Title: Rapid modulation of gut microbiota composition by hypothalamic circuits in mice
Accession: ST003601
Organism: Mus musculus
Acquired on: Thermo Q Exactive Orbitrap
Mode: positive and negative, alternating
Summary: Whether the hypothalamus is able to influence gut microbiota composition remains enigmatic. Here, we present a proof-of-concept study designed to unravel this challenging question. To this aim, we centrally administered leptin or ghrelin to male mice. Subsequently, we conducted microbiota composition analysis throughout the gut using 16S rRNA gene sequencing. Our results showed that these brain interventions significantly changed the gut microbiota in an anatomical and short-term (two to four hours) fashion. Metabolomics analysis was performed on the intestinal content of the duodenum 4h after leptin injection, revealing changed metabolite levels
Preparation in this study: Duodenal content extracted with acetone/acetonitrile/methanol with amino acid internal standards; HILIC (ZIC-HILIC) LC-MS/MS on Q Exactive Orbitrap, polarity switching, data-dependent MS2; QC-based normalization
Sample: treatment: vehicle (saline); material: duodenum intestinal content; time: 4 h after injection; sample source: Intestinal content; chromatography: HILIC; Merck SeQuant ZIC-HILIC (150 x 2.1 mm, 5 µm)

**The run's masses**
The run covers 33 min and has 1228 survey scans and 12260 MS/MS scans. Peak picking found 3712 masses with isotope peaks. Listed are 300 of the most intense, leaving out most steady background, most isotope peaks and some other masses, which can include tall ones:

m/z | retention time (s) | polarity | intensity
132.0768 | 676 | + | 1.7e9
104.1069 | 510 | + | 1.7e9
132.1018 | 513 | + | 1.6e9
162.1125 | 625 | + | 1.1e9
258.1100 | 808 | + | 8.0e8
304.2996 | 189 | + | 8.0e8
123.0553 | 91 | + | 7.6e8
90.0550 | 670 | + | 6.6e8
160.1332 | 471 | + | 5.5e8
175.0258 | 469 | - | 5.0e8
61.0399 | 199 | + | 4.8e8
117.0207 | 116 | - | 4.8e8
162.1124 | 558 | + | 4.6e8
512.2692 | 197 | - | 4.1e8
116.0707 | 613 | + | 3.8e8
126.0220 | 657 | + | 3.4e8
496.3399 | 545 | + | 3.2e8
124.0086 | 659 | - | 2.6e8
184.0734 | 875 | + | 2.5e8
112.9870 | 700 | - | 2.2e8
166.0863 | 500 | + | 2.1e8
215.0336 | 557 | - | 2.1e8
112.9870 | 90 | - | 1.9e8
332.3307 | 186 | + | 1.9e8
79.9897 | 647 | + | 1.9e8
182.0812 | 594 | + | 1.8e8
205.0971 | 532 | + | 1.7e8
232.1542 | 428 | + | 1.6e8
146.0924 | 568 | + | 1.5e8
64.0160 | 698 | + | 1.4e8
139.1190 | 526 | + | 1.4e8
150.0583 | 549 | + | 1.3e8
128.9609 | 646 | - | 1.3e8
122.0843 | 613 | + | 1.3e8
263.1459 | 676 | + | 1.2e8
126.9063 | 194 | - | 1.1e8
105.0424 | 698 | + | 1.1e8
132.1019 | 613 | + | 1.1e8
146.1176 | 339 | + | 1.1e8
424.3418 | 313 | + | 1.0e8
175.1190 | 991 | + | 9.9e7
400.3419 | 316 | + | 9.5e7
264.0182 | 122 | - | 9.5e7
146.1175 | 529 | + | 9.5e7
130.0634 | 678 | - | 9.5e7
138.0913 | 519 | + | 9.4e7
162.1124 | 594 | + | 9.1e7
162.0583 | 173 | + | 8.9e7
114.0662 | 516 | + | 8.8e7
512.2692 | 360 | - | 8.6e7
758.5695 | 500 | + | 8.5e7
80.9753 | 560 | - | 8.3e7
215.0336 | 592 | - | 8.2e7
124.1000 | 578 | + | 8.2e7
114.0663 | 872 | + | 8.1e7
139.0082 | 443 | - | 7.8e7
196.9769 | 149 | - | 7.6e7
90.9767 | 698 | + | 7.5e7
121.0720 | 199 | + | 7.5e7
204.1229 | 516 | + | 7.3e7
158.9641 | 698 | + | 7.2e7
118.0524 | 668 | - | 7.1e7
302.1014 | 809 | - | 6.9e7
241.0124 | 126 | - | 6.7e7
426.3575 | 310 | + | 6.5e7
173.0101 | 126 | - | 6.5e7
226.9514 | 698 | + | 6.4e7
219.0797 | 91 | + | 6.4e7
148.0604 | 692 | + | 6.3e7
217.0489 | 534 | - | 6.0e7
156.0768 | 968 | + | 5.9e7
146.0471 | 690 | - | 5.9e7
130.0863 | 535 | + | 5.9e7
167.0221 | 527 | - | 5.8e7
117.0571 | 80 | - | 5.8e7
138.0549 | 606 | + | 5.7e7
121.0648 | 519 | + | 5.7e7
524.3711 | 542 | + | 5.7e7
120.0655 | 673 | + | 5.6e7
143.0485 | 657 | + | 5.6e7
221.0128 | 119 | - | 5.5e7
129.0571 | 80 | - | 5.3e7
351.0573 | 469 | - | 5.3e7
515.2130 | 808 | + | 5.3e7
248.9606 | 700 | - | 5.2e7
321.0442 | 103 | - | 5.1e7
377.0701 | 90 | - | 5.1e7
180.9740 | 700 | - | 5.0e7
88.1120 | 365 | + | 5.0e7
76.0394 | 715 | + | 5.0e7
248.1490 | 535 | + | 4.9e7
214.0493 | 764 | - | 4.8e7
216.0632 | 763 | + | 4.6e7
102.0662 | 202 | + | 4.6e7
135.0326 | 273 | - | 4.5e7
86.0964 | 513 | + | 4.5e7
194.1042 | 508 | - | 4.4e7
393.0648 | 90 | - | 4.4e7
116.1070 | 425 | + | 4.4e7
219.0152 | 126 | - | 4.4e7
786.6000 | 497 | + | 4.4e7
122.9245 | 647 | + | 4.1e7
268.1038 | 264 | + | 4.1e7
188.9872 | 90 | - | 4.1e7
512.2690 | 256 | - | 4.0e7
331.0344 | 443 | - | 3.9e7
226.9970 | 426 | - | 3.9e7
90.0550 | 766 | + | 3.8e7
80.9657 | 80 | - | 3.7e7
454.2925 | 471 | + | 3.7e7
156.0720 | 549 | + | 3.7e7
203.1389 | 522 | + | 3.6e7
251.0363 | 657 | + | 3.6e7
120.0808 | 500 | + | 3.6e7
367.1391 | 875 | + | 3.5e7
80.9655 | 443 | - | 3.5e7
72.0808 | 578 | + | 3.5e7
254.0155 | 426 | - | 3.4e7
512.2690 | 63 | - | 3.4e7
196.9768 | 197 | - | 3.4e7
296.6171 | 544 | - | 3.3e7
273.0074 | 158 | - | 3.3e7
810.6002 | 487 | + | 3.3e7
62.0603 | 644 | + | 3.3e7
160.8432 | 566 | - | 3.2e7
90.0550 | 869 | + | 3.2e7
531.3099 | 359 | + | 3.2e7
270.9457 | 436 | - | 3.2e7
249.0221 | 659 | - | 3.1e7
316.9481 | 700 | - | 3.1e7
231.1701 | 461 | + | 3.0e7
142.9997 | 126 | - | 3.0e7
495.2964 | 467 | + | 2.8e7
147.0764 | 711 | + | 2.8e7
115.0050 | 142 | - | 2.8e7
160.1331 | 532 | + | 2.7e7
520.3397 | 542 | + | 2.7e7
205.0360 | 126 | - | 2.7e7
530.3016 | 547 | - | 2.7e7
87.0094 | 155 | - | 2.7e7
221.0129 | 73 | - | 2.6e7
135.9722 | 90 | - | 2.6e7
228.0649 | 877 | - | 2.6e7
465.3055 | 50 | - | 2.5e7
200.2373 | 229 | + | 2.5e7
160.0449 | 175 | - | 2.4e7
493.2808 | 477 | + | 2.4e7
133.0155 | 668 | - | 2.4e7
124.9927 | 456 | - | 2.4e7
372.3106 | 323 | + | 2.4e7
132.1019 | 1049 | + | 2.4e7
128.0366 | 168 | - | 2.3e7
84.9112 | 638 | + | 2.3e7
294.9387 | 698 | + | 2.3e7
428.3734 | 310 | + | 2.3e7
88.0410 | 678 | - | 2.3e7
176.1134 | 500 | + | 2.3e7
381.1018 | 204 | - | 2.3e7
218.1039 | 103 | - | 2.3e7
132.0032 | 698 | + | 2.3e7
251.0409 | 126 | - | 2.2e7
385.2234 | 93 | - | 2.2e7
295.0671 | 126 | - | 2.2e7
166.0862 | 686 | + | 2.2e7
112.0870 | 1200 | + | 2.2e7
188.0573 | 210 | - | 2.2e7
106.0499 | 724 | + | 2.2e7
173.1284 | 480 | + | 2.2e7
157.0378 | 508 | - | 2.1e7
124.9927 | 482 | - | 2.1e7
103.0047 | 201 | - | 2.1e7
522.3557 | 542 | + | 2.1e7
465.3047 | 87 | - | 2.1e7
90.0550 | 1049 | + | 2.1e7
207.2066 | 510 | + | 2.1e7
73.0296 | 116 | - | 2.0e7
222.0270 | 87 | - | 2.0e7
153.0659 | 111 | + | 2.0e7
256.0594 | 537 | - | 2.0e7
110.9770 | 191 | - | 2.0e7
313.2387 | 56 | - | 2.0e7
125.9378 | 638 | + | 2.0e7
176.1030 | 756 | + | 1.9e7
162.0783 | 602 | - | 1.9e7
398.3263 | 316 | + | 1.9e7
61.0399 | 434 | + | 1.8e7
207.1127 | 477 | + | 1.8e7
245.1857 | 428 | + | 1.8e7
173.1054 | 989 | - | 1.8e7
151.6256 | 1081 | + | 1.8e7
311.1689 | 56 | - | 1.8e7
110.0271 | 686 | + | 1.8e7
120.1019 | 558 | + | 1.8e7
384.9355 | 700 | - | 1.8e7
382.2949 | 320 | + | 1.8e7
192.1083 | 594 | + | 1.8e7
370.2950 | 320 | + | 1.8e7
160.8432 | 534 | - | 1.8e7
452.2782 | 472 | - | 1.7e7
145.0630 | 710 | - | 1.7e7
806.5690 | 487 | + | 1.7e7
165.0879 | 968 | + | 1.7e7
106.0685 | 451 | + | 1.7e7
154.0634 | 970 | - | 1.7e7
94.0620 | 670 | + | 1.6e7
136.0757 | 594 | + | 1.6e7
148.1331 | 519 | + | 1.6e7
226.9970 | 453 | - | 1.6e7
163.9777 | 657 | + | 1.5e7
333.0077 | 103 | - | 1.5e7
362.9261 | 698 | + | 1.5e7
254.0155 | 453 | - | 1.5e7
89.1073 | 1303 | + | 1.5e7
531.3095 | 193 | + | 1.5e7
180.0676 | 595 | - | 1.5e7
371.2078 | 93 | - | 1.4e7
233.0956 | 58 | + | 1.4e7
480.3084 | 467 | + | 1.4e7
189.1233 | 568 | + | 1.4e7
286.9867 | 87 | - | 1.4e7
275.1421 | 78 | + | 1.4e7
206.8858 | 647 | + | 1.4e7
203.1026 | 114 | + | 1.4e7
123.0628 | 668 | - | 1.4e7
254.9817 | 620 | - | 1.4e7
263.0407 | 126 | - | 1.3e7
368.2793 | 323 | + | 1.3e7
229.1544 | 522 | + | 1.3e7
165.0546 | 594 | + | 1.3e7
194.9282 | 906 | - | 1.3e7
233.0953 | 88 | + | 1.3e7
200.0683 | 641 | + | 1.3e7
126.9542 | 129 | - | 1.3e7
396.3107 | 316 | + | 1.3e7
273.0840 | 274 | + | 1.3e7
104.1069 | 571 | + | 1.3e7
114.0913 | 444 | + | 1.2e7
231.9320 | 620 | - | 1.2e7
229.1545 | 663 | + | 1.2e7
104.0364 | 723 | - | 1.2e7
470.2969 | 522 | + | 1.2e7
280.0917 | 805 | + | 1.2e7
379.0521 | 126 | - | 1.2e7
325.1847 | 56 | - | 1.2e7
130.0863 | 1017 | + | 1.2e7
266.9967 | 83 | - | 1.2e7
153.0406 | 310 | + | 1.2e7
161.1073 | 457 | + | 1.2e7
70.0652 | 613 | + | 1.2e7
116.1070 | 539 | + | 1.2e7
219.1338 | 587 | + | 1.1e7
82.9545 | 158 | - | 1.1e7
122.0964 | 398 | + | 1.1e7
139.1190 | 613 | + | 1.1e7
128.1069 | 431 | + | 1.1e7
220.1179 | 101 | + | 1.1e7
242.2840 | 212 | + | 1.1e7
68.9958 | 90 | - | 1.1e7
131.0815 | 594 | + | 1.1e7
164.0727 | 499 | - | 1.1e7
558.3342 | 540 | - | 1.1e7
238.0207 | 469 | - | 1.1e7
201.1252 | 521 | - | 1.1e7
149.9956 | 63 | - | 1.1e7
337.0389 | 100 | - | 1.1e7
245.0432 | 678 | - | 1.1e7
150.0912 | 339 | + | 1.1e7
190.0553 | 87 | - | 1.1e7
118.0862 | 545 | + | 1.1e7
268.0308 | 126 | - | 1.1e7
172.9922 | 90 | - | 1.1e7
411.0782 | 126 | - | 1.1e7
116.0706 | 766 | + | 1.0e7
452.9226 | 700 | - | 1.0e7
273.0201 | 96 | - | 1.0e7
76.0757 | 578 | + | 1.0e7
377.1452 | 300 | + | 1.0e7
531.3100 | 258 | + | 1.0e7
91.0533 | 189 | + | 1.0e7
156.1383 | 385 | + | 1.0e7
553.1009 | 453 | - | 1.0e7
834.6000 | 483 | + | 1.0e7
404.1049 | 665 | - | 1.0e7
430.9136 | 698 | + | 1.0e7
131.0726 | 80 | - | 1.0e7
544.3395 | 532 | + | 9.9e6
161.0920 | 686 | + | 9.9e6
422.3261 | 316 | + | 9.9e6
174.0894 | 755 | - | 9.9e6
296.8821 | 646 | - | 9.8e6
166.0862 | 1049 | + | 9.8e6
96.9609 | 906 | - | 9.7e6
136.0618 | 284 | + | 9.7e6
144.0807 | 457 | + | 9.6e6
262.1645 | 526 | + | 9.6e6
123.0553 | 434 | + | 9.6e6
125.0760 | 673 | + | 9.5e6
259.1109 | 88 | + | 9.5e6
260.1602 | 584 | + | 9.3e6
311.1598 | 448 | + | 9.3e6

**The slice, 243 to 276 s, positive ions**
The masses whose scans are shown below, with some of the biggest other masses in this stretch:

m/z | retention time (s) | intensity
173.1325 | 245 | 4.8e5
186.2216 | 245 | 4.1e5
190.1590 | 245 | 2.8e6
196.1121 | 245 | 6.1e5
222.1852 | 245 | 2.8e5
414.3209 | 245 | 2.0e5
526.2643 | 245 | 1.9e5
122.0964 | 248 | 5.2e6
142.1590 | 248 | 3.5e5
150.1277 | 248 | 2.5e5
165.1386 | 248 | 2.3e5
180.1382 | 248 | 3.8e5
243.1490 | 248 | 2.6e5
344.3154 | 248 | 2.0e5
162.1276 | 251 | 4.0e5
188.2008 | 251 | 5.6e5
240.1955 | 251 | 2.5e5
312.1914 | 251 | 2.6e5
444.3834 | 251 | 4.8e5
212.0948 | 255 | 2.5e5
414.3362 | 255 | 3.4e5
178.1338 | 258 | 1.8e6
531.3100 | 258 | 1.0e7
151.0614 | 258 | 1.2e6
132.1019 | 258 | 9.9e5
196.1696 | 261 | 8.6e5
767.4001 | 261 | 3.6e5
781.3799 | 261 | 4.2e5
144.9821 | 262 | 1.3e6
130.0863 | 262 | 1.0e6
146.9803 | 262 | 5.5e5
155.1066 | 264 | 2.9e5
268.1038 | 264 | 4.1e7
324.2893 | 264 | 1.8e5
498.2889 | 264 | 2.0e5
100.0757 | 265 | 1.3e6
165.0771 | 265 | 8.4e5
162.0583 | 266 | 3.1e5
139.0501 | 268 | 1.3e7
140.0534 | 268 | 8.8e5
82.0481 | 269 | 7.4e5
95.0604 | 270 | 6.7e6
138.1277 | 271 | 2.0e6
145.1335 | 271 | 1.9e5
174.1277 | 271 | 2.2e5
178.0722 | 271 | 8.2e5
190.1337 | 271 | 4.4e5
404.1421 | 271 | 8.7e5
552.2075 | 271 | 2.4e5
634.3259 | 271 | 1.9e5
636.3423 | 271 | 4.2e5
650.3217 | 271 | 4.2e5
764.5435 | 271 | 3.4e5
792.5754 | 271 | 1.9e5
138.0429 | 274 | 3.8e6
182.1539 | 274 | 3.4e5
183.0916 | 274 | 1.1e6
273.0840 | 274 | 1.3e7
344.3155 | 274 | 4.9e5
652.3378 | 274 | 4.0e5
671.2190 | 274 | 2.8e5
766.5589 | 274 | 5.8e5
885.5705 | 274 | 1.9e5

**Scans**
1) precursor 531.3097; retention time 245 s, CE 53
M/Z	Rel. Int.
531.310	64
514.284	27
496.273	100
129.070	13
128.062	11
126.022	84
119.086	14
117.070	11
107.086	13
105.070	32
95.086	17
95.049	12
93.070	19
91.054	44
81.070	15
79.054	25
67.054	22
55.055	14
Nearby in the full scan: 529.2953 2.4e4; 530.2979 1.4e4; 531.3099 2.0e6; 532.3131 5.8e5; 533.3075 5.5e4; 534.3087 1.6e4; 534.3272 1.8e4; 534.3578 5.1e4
Tentative composition C26H47N2O7S+. Another ion of the same compound would help confirm this.
Peak formulas, by exact mass: 55.055 = C4H7+; 67.054 = C5H7+; 79.054 = C6H7+; 81.070 = C6H9+; 91.054 = C7H7+; 93.070 = C7H9+; 95.049 = C6H7O+; 95.086 = C7H11+; 105.070 = C8H9+; 107.086 = C8H11+; 117.070 = C9H9+; 119.086 = C9H11+; 126.022 = C2H8NO3S+; 128.062 = C10H8+•; 129.070 = C10H9+; 496.273 = C26H42NO6S+ loss of H2O + NH3; 514.284 = C26H44NO7S+ loss of NH3; 531.310 = C26H47N2O7S+ precursor

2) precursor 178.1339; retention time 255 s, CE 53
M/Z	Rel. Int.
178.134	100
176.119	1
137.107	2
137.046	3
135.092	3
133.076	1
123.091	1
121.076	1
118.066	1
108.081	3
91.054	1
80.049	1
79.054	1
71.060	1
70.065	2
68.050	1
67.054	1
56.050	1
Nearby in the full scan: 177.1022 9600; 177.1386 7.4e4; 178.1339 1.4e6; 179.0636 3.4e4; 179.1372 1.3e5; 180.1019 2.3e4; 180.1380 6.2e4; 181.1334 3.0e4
Tentative composition C10H16N3+.
Peak formulas, by exact mass: 56.050 = C3H6N+; 67.054 = C5H7+; 68.050 = C4H6N+; 70.065 = C4H8N+; 71.060 = C3H7N2+; 79.054 = C6H7+ loss of C4H9N3; 80.049 = C5H6N+ loss of C5H10N2; 91.054 = C7H7+ loss of C3H9N3; 108.081 = C7H10N+ loss of C3H6N2; 118.066 = C8H8N+ loss of C2H8N2; 121.076 = C7H9N2+ loss of C3H7N; 123.091 = C7H11N2+ loss of C3H5N; 133.076 = C8H9N2+ loss of C2H7N; 135.092 = C8H11N2+ loss of C2H5N; 137.107 = C8H13N2+ loss of C2H3N; 178.134 = C10H16N3+ precursor

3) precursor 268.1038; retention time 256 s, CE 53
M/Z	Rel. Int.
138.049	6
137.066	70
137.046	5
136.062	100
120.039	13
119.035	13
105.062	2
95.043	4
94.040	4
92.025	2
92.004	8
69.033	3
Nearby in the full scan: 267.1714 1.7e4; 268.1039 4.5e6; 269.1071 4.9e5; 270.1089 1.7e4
[M+H]+ of C10H13N5O4; best candidate, uncertain: Adenosine, Nc1ncnc2c1ncn2C1OC(CO)C(O)C1O.
Peak formulas, by exact mass: 94.040 = C4H4N3+; 119.035 = C5H3N4+; 136.062 = C5H6N5+; 137.046 = C5H5N4O+
Ranked candidates for C10H13N5O4 [M+H]+: 62% Adenosine, Nc1ncnc2c1ncn2C1OC(CO)C(O)C1O; 9% Nc1ncnc2c1ncn2C(CO)OC(C=O)CO; 29% something else

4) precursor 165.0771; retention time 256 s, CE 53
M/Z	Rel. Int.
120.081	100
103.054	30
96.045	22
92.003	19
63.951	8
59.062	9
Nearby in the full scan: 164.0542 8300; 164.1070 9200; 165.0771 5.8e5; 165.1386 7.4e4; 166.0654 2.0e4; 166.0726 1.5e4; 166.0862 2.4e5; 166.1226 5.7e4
The ion is C7H9N4O+. This scan alone may not settle the call. Some main peaks are unassigned, so the spectrum may be mixed.

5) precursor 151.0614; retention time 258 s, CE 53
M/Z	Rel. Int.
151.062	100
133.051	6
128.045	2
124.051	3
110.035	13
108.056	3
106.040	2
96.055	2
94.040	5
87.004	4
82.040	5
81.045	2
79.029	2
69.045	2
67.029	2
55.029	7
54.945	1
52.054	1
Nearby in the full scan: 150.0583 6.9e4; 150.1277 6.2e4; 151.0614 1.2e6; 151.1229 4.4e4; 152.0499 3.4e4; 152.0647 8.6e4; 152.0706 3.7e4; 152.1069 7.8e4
The ion is C6H7N4O+.
Peak formulas, by exact mass: 55.029 = C2H3N2+ loss of C4H4N2O; 67.029 = C3H3N2+ loss of C3H4N2O; 69.045 = C3H5N2+ loss of C3H2N2O; 79.029 = C4H3N2+ loss of C2H4N2O; 81.045 = C4H5N2+ loss of C2H2N2O; 82.040 = C3H4N3+ loss of C3H3NO; 94.040 = C4H4N3+ loss of C2H3NO; 96.055 = C4H6N3+ loss of C2HNO; 106.040 = C5H4N3+ loss of CH3NO; 108.056 = C5H6N3+ loss of HNCO; 110.035 = C4H4N3O+ loss of C2H3N; 124.051 = C5H6N3O+ loss of HCN; 133.051 = C6H5N4+ loss of H2O; 151.062 = C6H7N4O+ precursor

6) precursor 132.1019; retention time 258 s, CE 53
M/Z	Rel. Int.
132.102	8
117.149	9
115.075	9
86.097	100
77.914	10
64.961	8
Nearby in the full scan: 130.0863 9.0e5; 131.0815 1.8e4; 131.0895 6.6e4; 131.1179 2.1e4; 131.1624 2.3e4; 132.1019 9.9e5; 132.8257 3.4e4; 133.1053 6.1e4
Ion C6H14NO2+, likely [M+H]+ of C6H13NO2; structure open. Class: Carboxylic acids and derivatives.
Peak formulas, by exact mass: 86.097 = C5H12N+ loss of CH2O2; 115.075 = C6H11O2+ loss of NH3; 132.102 = C6H14NO2+ precursor
Ranked candidates for C6H13NO2 [M+H]+: 11% Isoleucine, CCC(C)C(N)C(=O)O; 4% Leucine, CC(C)CC(N)C(=O)O; 85% something else

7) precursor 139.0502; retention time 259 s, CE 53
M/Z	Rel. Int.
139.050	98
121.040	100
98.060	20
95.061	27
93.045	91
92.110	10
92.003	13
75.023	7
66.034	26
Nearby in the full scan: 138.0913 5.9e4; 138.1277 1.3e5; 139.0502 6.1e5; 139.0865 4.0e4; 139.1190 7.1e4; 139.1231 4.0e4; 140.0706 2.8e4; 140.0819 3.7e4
[M+H]+ of C6H6N2O2; probably Urocanic acid, O=C(O)C=Cc1cnc[nH]1 or a near isomer. Class: Azoles.
Peak formulas, by exact mass: 66.034 = C4H4N+ loss of C2H3NO2; 93.045 = C5H5N2+ loss of CH2O2; 95.061 = C5H7N2+ loss of CO2; 121.040 = C6H5N2O+ loss of H2O; 139.050 = C6H7N2O2+ precursor
Ranked candidates for C6H6N2O2 [M+H]+: 40% Urocanic acid, O=C(O)C=Cc1cnc[nH]1; 60% something else

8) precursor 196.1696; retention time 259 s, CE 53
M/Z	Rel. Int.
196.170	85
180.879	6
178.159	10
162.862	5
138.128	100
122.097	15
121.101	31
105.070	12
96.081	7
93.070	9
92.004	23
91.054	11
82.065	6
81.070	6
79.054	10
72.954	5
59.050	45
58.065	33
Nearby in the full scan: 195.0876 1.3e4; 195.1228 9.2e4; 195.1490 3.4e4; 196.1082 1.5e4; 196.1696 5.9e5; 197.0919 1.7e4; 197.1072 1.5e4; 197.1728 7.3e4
The ion is C12H22NO+.
Peak formulas, by exact mass: 58.065 = C3H8N+; 59.050 = C3H7O+; 79.054 = C6H7+; 81.070 = C6H9+; 82.065 = C5H8N+; 91.054 = C7H7+; 93.070 = C7H9+; 96.081 = C6H10N+; 105.070 = C8H9+; 121.101 = C9H13+ loss of C3H9NO; 122.097 = C8H12N+ loss of C4H10O; 138.128 = C9H16N+ loss of C3H6O; 178.159 = C12H20N+ loss of H2O; 196.170 = C12H22NO+ precursor

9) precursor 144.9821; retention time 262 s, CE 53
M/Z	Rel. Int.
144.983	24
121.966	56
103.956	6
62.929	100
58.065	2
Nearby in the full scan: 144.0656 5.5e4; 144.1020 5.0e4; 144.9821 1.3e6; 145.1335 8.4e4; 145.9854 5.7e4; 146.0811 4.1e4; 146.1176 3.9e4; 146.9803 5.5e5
Reads as inorganic or metal-containing ion.

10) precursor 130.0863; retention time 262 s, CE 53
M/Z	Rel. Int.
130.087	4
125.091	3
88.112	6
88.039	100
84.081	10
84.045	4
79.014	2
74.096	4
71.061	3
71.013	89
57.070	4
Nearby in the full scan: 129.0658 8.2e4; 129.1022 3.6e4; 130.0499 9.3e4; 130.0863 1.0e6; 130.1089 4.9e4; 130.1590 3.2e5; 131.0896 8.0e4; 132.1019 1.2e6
Ion C6H12NO2+, likely [M+H]+ of C6H11NO2; structure open.
Peak formulas, by exact mass: 71.013 = C3H3O2+ loss of C3H9N; 84.045 = C4H6NO+ loss of C2H6O; 84.081 = C5H10N+ loss of CH2O2; 88.039 = C3H6NO2+ loss of C3H6; 130.087 = C6H12NO2+ precursor
Ranked candidates for C6H11NO2 [M+H]+: 9% CC(C)NC(=O)C=CO (in silico); 3% 3-propoxyprop-2-enamide, CCCOC=CC(N)=O; 3% 3-hydroxy-N-propylprop-2-enamide, CCCNC(=O)C=CO; 85% something else

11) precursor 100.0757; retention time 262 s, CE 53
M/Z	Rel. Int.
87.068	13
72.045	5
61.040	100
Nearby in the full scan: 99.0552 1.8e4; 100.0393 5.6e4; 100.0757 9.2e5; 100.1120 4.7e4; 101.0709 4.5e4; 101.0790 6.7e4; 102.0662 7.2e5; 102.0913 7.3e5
Ion C5H10NO+, likely [M+H]+ of C5H9NO; structure open. Some main peaks are unassigned, so the spectrum may be mixed.

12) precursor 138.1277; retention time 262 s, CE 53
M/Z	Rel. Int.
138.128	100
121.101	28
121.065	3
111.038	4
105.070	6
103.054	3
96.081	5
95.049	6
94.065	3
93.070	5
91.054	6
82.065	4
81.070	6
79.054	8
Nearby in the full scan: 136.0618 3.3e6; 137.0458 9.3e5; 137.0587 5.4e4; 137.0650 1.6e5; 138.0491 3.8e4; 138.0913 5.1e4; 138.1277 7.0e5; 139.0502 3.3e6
Ion C9H16N+, likely [M+H]+ of C9H15N; structure open.
Peak formulas, by exact mass: 79.054 = C6H7+ loss of C3H9N; 81.070 = C6H9+ loss of C3H7N; 82.065 = C5H8N+ loss of C4H8; 93.070 = C7H9+ loss of C2H7N; 94.065 = C6H8N+ loss of C3H8; 96.081 = C6H10N+ loss of C3H6; 121.101 = C9H13+ loss of NH3; 138.128 = C9H16N+ precursor

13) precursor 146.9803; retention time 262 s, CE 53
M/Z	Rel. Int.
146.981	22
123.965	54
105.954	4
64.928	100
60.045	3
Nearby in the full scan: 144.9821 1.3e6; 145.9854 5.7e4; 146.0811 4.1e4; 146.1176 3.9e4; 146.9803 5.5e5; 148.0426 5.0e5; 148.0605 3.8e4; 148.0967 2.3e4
Reads as inorganic or metal-containing ion.

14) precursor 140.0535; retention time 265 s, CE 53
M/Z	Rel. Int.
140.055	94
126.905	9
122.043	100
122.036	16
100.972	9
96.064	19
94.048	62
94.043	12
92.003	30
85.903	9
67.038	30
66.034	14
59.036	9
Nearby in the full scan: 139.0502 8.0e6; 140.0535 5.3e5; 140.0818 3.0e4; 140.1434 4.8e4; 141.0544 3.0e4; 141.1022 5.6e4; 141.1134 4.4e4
The ion is C6H7N2O2+. The selected precursor is its M+1 isotope peak.

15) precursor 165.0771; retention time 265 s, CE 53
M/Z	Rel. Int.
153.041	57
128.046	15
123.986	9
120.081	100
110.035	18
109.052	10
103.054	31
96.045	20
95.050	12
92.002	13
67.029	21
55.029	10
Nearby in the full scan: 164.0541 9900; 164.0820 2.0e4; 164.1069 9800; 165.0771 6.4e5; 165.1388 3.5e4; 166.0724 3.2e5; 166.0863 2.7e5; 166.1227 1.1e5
The ion is C7H9N4O+. This scan alone may not settle the call. Some main peaks are unassigned, so the spectrum may be mixed.

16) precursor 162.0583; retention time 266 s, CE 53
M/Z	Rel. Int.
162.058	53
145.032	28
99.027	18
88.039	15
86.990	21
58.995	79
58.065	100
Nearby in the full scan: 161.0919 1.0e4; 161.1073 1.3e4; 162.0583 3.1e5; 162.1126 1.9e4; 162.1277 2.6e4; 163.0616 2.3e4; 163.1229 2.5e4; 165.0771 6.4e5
The ion is C6H12NO2S+.
Peak formulas, by exact mass: 58.065 = C3H8N+; 58.995 = C2H3S+; 86.990 = C3H3OS+ loss of C3H9NO; 88.039 = C3H6NO2+ loss of C3H6S; 99.027 = C5H7S+ loss of CH5NO2; 145.032 = C6H9O2S+ loss of NH3; 162.058 = C6H12NO2S+ precursor

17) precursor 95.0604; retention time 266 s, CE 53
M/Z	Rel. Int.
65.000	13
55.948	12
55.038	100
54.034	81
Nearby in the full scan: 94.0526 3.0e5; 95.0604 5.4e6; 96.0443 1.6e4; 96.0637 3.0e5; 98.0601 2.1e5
Tentative composition C5H7N2+. Some main peaks are unassigned, so the spectrum may be mixed.

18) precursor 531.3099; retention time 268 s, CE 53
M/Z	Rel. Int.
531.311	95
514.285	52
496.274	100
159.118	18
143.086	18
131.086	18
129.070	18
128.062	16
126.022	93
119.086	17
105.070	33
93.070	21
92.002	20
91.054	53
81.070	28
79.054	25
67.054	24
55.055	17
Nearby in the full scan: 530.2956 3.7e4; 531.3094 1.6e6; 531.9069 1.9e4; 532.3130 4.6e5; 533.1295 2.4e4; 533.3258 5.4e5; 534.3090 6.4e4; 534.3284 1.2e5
Formula only (level 4): C26H43NO7S, [M+NH4]+.
Peak formulas, by exact mass: 55.055 = C4H7+; 67.054 = C5H7+; 79.054 = C6H7+; 81.070 = C6H9+; 91.054 = C7H7+; 93.070 = C7H9+; 105.070 = C8H9+; 119.086 = C9H11+; 126.022 = C2H8NO3S+; 128.062 = C10H8+•; 129.070 = C10H9+; 131.086 = C10H11+; 143.086 = C11H11+; 159.118 = C12H15+; 496.274 = C26H42NO6S+ loss of H2O + NH3; 514.285 = C26H44NO7S+ loss of NH3; 531.311 = C26H47N2O7S+ precursor

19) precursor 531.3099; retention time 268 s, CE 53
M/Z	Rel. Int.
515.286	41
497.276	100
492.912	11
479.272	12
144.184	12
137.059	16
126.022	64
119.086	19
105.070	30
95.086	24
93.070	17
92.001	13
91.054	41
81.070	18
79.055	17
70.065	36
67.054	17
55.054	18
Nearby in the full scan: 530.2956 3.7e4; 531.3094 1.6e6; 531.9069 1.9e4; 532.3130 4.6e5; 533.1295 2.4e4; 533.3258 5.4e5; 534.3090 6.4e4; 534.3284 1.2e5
Low-mass fragments fit 119.086 C9H11+, 105.070 C8H9+, 95.086 C7H11+, 93.070 C7H9+, 91.054 C7H7+, 81.070 C6H9+, 79.055 C6H7+, 70.065 C4H8N+, 67.054 C5H7+, 55.054 C4H7+. Often a marker: 91.054 (benzyl or tropylium), 70.065 (proline immonium); isomers are possible. Formula: undetermined. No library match.

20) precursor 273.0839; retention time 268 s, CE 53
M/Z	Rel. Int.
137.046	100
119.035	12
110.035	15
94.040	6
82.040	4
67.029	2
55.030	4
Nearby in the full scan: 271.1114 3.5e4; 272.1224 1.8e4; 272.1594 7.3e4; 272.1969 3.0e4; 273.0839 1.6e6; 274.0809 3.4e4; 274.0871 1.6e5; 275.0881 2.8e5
The ion is C10H9N8O2+. Class: Imidazopyrimidines.
Peak formulas, by exact mass: 55.030 = C2H3N2+; 82.040 = C3H4N3+; 94.040 = C4H4N3+; 110.035 = C4H4N3O+; 119.035 = C5H3N4+; 137.046 = C5H5N4O+

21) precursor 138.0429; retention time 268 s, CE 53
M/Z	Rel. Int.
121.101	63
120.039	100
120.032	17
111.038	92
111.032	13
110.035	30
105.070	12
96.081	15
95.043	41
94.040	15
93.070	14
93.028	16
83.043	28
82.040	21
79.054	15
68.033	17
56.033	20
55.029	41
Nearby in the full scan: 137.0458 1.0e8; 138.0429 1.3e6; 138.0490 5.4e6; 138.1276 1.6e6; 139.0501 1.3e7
Low-mass fragments fit 110.035 C4H4N3O+, 94.040 C4H4N3+, 82.040 C3H4N3+, 55.029 C2H3N2+. Formula: undetermined. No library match. The spectrum may be mixed.

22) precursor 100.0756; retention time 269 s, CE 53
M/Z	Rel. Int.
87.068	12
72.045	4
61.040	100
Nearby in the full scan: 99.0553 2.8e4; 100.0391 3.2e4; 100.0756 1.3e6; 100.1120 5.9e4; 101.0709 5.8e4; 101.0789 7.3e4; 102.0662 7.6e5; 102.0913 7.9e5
Ion C5H10NO+, likely [M+H]+ of C5H9NO; structure open. Some main peaks are unassigned, so the spectrum may be mixed.

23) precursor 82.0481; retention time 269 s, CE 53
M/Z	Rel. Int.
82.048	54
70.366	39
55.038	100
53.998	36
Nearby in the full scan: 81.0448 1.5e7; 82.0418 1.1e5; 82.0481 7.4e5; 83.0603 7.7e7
The ion is C4H5N2+. The selected precursor is its M+1 isotope peak.

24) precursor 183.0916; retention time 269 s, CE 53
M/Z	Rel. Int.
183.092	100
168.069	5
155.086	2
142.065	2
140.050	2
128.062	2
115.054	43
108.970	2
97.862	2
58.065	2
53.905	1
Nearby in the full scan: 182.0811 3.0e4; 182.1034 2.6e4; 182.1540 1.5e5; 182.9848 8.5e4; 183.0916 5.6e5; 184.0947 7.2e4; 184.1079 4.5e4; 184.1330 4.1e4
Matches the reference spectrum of Harman. Formula C12H10N2, ion [M+H]+, structure Cc1nccc2c1[nH]c1ccccc12.
Peak formulas, by exact mass: 115.054 = C9H7+ loss of C3H4N2; 140.050 = C10H6N+ loss of C2H5N; 142.065 = C10H8N+ loss of C2H3N; 168.069 = C11H8N2+•; 183.092 = C12H11N2+ precursor

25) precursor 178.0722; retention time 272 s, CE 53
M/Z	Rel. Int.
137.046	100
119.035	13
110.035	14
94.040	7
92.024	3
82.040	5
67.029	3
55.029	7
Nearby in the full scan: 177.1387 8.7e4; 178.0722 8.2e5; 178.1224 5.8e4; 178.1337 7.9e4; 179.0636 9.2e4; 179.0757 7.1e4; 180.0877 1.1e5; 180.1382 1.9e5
The ion is C7H8N5O+. Class: Imidazopyrimidines.
Peak formulas, by exact mass: 55.029 = C2H3N2+; 82.040 = C3H4N3+ loss of C4H4N2O; 94.040 = C4H4N3+ loss of C3H4N2O; 110.035 = C4H4N3O+ loss of C3H4N2; 119.035 = C5H3N4+ loss of C2H5NO; 137.046 = C5H5N4O+ loss of C2H3N

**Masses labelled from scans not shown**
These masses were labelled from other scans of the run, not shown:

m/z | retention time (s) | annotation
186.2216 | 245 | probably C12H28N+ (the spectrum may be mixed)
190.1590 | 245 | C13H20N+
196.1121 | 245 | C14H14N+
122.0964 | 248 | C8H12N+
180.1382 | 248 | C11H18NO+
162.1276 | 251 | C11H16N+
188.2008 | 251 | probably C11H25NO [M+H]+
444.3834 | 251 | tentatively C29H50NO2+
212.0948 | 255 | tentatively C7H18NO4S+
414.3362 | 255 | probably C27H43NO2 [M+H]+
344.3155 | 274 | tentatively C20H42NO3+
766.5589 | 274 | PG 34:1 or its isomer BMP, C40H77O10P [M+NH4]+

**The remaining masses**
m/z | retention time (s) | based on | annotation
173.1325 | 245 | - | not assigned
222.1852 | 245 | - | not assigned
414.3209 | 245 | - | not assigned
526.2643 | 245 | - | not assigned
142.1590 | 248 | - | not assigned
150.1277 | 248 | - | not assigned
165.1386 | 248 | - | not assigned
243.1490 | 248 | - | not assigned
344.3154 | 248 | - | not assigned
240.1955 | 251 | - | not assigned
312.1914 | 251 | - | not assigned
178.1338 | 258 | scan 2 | tentatively C10H16N3+
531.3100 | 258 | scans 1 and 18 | probably C26H43NO7S [M+NH4]+
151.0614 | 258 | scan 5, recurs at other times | C6H7N4O+ (perhaps background, or a peak's tail)
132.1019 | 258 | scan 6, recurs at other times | probably C6H13NO2 [M+H]+ (perhaps background, or a peak's tail)
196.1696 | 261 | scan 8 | C12H22NO+
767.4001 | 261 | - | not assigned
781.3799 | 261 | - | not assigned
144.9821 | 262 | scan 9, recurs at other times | probably an inorganic or metal-containing ion (perhaps background, or a peak's tail)
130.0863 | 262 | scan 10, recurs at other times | probably C6H11NO2 [M+H]+ (perhaps background, or a peak's tail)
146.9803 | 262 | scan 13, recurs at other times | probably an inorganic or metal-containing ion (perhaps background, or a peak's tail)
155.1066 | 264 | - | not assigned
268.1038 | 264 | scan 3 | tentatively Adenosine, C10H13N5O4 [M+H]+
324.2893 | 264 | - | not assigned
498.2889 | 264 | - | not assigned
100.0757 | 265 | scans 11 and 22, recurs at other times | probably C5H9NO [M+H]+ (the spectrum may be mixed) (perhaps background, or a peak's tail)
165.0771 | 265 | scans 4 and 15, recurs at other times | probably C7H9N4O+ (the spectrum may be mixed) (perhaps background, or a peak's tail)
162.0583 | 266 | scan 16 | C6H12NO2S+
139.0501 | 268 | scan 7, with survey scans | probably an isotope peak of 137.0458, and not the ion that its scan alone suggests
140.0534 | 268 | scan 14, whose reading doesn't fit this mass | not assigned
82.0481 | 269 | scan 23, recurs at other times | perhaps an isotope peak of C4H5N2+ (perhaps background, or a peak's tail)
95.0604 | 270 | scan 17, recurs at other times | tentatively C5H7N2+ (the spectrum may be mixed) (perhaps background, or a peak's tail)
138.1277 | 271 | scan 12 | probably C9H15N [M+H]+
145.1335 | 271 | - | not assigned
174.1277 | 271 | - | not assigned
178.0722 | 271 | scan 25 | C7H8N5O+
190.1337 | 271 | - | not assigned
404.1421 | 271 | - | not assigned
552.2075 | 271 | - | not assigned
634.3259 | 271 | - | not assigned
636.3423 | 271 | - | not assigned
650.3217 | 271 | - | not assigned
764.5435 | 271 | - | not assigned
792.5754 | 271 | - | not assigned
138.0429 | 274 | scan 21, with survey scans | probably an isotope peak of 137.0458
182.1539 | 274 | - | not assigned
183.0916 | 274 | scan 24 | putatively Harman, C12H10N2 [M+H]+
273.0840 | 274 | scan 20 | C10H9N8O2+
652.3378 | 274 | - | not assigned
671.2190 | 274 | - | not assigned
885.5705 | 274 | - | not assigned